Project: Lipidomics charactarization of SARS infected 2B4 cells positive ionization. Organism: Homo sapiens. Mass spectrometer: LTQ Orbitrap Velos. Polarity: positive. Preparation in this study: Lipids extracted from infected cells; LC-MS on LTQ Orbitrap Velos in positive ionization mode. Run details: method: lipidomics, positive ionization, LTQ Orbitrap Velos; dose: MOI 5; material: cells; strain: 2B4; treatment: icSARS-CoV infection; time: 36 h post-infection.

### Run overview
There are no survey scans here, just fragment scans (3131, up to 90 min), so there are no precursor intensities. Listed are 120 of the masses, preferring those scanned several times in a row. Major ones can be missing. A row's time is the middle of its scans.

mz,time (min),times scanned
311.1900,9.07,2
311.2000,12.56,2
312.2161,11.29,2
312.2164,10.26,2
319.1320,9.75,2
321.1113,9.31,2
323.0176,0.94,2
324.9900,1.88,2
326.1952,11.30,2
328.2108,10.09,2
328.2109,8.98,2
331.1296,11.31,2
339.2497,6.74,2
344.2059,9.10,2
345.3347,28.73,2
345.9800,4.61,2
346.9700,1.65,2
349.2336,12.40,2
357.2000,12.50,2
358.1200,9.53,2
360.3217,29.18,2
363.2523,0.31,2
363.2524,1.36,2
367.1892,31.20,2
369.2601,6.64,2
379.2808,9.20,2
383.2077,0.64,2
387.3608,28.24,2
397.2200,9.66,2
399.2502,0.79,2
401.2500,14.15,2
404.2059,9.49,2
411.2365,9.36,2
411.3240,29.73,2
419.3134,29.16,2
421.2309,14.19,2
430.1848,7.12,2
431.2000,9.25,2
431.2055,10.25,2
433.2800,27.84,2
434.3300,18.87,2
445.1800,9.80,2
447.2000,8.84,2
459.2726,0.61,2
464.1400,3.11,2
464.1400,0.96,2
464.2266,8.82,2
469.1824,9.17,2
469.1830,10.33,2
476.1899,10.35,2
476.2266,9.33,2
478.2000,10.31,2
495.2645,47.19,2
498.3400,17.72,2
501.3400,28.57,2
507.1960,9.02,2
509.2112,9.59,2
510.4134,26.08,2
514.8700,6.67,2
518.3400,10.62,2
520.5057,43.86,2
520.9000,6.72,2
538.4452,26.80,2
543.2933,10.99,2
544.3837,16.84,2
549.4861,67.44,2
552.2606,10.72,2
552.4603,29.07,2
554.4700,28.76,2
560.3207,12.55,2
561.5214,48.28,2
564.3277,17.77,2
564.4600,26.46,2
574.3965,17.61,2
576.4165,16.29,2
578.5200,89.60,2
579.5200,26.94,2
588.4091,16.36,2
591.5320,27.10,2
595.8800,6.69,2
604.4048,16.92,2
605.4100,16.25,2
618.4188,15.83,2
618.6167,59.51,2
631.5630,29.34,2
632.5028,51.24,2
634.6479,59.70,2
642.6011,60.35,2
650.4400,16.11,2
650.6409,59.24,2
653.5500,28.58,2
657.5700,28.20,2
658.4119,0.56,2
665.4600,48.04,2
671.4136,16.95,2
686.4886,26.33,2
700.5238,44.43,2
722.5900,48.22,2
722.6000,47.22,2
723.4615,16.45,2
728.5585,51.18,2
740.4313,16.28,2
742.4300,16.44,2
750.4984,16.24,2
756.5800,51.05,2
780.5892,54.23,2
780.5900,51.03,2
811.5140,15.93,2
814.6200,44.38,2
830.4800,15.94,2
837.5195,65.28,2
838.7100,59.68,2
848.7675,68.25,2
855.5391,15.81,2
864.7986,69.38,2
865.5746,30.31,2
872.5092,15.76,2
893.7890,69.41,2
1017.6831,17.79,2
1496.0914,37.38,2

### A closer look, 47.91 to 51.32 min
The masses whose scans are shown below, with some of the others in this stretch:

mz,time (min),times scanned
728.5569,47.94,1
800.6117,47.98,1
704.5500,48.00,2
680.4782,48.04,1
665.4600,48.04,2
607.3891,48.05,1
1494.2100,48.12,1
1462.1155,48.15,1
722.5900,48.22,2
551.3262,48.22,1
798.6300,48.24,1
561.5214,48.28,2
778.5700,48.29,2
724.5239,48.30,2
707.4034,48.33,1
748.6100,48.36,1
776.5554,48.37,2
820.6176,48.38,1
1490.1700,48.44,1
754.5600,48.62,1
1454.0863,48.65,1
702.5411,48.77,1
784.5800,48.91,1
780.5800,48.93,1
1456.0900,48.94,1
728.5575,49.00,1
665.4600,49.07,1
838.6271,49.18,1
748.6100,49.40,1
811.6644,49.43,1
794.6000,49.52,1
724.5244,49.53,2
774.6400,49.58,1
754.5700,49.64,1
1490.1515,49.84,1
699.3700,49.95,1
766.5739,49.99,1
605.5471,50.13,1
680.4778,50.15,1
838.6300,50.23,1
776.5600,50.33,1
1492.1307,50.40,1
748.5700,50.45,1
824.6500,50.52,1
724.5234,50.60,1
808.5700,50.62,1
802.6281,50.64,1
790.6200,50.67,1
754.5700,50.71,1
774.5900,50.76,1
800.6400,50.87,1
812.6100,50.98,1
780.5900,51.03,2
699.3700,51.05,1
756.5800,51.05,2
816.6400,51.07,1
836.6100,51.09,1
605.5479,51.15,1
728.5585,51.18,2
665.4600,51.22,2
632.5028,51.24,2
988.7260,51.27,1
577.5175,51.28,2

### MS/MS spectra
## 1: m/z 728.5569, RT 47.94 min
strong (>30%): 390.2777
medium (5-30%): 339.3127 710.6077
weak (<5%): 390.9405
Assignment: Best ion formula, uncertain: C41H79NO7P+. Confidence 0.90. Likely class: Glycerophospholipids. This scan alone may not settle the call.

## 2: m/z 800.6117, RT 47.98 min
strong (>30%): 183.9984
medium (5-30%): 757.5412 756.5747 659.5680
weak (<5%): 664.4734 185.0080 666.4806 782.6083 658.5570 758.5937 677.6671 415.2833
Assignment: Best ion formula, uncertain: C45H87NO8P+. This scan alone may not settle the call. Some main peaks are unassigned, so the spectrum may be mixed.

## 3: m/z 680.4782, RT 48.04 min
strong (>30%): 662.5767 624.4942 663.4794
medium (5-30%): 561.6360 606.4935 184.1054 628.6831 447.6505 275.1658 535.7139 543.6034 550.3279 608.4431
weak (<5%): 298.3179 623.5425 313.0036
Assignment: Best ion formula, uncertain: C42H67NO4P+. This ion alone may not settle the call.

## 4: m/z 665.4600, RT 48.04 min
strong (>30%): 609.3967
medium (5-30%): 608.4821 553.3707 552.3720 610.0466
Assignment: Best ion formula, uncertain: C42H64O4P+. What was isolated is the M+2 isotope of that ion.

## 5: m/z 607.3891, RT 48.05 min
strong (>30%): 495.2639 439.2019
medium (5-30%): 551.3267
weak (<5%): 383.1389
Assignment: Likely formula C38H55O4P ([M+H]+, ion C38H56O4P+). Confidence 0.88. Likely class: Organic phosphoric acids and derivatives.
Annotated peaks: m/z 439.2019 C26H32O4P+ loss of C12H24; m/z 495.2639 C30H40O4P+ loss of C8H16; m/z 551.3267 C34H48O4P+ loss of C4H8
Possible structures for C38H55O4P [M+H]+ (probability): CC(C)(C)c1ccc(OP(=O)(Oc2ccc(C(C)(C)C)cc2C(C)(C)C)Oc2ccc(C(C)(C)C)cc2C(C)(C)C)cc1 (in silico) 0.16; (2-tert-butylphenyl) bis(2,4-ditert-butylphenyl) phosphate, CC(C)(C)c1ccc(OP(=O)(Oc2ccccc2C(C)(C)C)Oc2ccc(C(C)(C)C)cc2C(C)(C)C)c(C(C)(C)C)c1 0.04; other 0.80

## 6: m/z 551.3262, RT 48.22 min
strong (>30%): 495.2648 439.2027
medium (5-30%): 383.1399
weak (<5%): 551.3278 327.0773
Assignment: Likely formula C34H47O4P ([M+H]+, ion C34H48O4P+). Confidence 0.75.
Annotated peaks: m/z 383.1399 C22H24O4P+ loss of C12H24; m/z 439.2027 C26H32O4P+ loss of C8H16; m/z 495.2648 C30H40O4P+ loss of C4H8; m/z 551.3278 precursor
Possible structures for C34H47O4P [M+H]+ (probability): bis(2,4-ditert-butylphenyl) phenyl phosphate, CC(C)(C)c1ccc(OP(=O)(Oc2ccccc2)Oc2ccc(C(C)(C)C)cc2C(C)(C)C)c(C(C)(C)C)c1 0.14; CC(C)(C)c1ccc(OP(=O)(Oc2ccc(C(C)(C)C)cc2)Oc2ccc(C(C)(C)C)cc2C(C)(C)C)cc1 (in silico) 0.03; other 0.83

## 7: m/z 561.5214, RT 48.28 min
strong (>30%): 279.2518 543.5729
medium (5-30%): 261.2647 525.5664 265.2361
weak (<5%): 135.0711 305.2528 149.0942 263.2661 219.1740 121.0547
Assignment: Best ion formula, uncertain: C37H69O3+. This scan alone may not settle the call. Some main peaks are unassigned, so the spectrum may be mixed.

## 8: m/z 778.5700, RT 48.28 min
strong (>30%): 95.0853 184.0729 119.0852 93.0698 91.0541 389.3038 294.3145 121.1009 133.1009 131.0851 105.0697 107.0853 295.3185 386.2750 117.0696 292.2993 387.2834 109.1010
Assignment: Best ion formula, uncertain: C45H81NO7P+. This scan alone may not settle the call. Confidence 0.68.
Annotated peaks: m/z 91.0541 C7H7+; m/z 93.0698 C7H9+; m/z 95.0853 C7H11+; m/z 105.0697 C8H9+; m/z 107.0853 C8H11+; m/z 109.1010 C8H13+; m/z 117.0696 C9H9+; m/z 119.0852 C9H11+; m/z 121.1009 C9H13+; m/z 131.0851 C10H11+; m/z 133.1009 C10H13+; m/z 184.0729 C5H15NO4P+; m/z 292.2993 C20H38N+; m/z 294.3145 C20H40N+; m/z 389.3038 C25H41O3+

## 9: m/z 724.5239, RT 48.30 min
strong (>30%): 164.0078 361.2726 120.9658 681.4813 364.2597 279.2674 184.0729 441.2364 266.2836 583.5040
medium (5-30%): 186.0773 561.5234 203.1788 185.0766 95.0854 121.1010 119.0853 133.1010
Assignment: Ion formula C41H75NO7P+; adduct and structure open. Confidence 0.99. Likely class: Glycerophospholipids.
Annotated peaks: m/z 95.0854 C7H11+; m/z 119.0853 C9H11+; m/z 121.1010 C9H13+; m/z 133.1010 C10H13+; m/z 184.0729 C5H15NO4P+; m/z 203.1788 C15H23+; m/z 266.2836 C18H36N+; m/z 279.2674 C19H35O+; m/z 361.2726 C23H37O3+; m/z 364.2597 C18H39NO4P+; m/z 561.5234 C37H69O3+ loss of C4H6NO4P; m/z 681.4813 C39H70O7P+ loss of C2H5N

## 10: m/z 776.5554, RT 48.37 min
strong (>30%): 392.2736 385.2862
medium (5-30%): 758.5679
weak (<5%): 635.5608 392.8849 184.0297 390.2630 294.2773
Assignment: Ion formula C45H79NO7P+; adduct and structure open. This scan alone may not settle the call.

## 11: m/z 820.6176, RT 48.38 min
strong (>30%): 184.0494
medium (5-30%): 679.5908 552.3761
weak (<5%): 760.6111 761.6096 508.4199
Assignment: Best ion formula, uncertain: C48H87NO7P+. Confidence 0.68.

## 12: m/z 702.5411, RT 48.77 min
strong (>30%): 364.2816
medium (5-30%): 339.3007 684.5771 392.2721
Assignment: Best ion formula, uncertain: C39H77NO7P+. This scan alone may not settle the call.

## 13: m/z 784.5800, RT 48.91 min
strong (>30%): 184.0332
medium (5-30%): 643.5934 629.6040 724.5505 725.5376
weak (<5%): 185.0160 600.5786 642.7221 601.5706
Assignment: Best ion formula, uncertain: C44H83NO8P+. This scan alone may not settle the call.

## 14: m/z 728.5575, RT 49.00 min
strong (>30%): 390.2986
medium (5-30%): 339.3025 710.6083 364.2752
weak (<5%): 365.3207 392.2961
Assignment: Tentatively the lipid PE O-36:3 (C41H78NO7P, [M+H]+). This scan alone may not settle the call. Confidence 0.61.
Annotated peaks: m/z 339.3025 C25H39+; m/z 390.2986 C24H40NO3+

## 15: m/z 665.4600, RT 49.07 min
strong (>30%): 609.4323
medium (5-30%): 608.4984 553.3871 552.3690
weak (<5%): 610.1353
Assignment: Best ion formula, uncertain: C42H64O4P+. What was isolated is the M+2 isotope of that ion.

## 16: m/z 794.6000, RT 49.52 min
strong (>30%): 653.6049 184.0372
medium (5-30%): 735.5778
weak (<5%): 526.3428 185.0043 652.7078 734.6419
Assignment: Best ion formula, uncertain: C46H85NO7P+. This scan alone may not settle the call.

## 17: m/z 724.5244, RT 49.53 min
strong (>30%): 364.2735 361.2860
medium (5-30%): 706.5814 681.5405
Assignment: Best ion formula, uncertain: C41H75NO7P+. Confidence 0.81. Likely class: Glycerophospholipids. This scan alone may not settle the call.
Annotated peaks: m/z 361.2860 C20H42O3P+

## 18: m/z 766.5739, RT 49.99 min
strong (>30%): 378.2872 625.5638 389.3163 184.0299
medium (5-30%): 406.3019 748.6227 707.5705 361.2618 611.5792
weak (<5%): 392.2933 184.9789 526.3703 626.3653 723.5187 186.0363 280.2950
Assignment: Best ion formula, uncertain: C44H81NO7P+. This scan alone may not settle the call. Confidence 0.68.
Annotated peaks: m/z 389.3163 C22H46O3P+; m/z 707.5705 C43H80O5P+ loss of CHNO2

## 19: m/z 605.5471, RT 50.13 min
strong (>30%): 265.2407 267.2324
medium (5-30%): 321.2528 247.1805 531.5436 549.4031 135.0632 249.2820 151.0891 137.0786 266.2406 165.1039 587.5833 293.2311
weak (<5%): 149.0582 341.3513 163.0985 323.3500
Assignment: Best ion formula, uncertain: C39H73O4+. This scan alone may not settle the call.

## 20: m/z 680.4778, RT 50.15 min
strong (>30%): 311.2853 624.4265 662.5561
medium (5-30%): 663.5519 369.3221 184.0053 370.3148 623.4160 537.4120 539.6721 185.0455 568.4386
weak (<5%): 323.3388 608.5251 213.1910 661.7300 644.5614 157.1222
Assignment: Best ion formula, uncertain: C42H67NO4P+. This ion alone may not settle the call. Confidence 0.56.
Annotated peaks: m/z 624.4265 C39H61O4P+•

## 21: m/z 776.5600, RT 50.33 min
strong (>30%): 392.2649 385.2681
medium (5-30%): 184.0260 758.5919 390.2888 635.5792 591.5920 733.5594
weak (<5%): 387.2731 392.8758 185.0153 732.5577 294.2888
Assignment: Best ion formula, uncertain: C45H79NO7P+. This scan alone may not settle the call.

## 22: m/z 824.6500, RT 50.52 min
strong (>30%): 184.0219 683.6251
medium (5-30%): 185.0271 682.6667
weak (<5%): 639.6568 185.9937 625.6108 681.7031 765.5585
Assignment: Best ion formula, uncertain: C48H91NO7P+. This scan alone may not settle the call. Some main peaks are unassigned, so the spectrum may be mixed.

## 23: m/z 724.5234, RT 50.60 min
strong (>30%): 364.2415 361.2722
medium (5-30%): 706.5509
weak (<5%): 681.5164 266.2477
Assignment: Ion formula C41H75NO7P+; adduct and structure open. This scan alone may not settle the call.

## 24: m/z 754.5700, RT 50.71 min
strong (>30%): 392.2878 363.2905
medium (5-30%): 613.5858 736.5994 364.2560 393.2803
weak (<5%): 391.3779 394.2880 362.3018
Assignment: Ion formula C43H81NO7P+; adduct and structure open. Some main peaks are unassigned, so the spectrum may be mixed.

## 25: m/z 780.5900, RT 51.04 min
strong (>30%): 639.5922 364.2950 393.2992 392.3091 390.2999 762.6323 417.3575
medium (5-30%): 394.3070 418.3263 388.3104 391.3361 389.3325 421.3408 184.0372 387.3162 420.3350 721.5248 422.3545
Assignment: Best ion formula, uncertain: C45H83NO7P+. This scan alone may not settle the call. Confidence 0.79.
Annotated peaks: m/z 184.0372 C4H11NO5P+; m/z 364.2950 C19H43NO3P+; m/z 390.2999 C24H40NO3+; m/z 391.3361 C29H43+; m/z 393.2992 C24H41O4+; m/z 394.3070 C20H45NO4P+

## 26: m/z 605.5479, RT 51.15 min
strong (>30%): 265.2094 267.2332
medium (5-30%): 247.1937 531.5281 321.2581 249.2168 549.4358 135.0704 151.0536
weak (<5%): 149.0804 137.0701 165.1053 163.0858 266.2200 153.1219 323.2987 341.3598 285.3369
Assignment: Best ion formula, uncertain: C39H73O4+. This scan alone may not settle the call.

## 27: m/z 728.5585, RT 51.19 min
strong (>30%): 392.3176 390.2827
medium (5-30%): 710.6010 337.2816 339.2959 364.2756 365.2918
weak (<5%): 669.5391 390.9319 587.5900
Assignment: Best ion formula, uncertain: C41H79NO7P+. This scan alone may not settle the call.

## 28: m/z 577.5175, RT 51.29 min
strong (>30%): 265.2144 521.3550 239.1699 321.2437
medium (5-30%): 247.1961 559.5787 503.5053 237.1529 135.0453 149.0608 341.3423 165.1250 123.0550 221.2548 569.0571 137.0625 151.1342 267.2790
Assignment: Best ion formula, uncertain: C37H69O4+. This scan alone may not settle the call.

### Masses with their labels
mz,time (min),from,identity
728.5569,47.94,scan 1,tentatively C41H79NO7P+
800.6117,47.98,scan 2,tentatively C45H87NO8P+ (the spectrum may be mixed)
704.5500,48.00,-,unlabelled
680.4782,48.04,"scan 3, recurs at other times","tentatively C42H67NO4P+ (perhaps background, or a peak's tail)"
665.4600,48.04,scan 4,perhaps an isotope peak of C42H64O4P+
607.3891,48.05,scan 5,probably C38H55O4P [M+H]+
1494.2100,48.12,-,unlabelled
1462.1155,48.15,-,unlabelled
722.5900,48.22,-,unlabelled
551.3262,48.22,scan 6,probably C34H47O4P [M+H]+
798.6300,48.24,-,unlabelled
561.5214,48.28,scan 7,tentatively C37H69O3+ (the spectrum may be mixed)
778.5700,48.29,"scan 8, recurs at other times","tentatively C45H81NO7P+ (perhaps background, or a peak's tail)"
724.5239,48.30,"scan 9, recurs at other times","C41H75NO7P+ (perhaps background, or a peak's tail)"
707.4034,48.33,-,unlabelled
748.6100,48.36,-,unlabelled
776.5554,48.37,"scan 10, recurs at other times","probably C45H79NO7P+ (perhaps background, or a peak's tail)"
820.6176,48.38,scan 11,tentatively C48H87NO7P+
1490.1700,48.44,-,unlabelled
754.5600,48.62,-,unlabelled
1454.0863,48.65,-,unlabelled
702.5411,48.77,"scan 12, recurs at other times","tentatively C39H77NO7P+ (perhaps background, or a peak's tail)"
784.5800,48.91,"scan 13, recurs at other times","tentatively C44H83NO8P+ (perhaps background, or a peak's tail)"
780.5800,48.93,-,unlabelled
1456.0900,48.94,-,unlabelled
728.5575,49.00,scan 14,"tentatively PE O-36:3, C41H78NO7P [M+H]+"
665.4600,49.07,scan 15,perhaps an isotope peak of C42H64O4P+
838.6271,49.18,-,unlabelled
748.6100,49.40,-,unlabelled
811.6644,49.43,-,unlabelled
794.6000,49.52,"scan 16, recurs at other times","tentatively C46H85NO7P+ (perhaps background, or a peak's tail)"
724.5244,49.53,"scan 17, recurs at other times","tentatively C41H75NO7P+ (perhaps background, or a peak's tail)"
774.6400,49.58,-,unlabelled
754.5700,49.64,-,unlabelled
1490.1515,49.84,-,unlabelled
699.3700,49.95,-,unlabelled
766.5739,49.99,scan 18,tentatively C44H81NO7P+
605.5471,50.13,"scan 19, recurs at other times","tentatively C39H73O4+ (perhaps background, or a peak's tail)"
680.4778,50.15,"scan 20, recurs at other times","tentatively C42H67NO4P+ (perhaps background, or a peak's tail)"
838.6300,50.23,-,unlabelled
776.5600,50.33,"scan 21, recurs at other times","tentatively C45H79NO7P+ (perhaps background, or a peak's tail)"
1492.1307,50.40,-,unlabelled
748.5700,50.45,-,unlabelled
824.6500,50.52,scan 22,tentatively C48H91NO7P+ (the spectrum may be mixed)
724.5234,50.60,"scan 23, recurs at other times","probably C41H75NO7P+ (perhaps background, or a peak's tail)"
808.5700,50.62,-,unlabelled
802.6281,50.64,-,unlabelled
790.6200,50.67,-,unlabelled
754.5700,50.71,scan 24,probably C43H81NO7P+ (the spectrum may be mixed)
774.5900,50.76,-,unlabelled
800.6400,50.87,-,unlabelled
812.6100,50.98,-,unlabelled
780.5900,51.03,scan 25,tentatively C45H83NO7P+
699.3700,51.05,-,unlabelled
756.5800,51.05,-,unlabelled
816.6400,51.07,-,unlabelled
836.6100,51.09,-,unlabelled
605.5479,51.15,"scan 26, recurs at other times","tentatively C39H73O4+ (perhaps background, or a peak's tail)"
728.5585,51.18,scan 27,tentatively C41H79NO7P+
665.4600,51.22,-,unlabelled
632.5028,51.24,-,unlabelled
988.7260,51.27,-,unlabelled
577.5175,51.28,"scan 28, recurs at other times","tentatively C37H69O4+ (perhaps background, or a peak's tail)"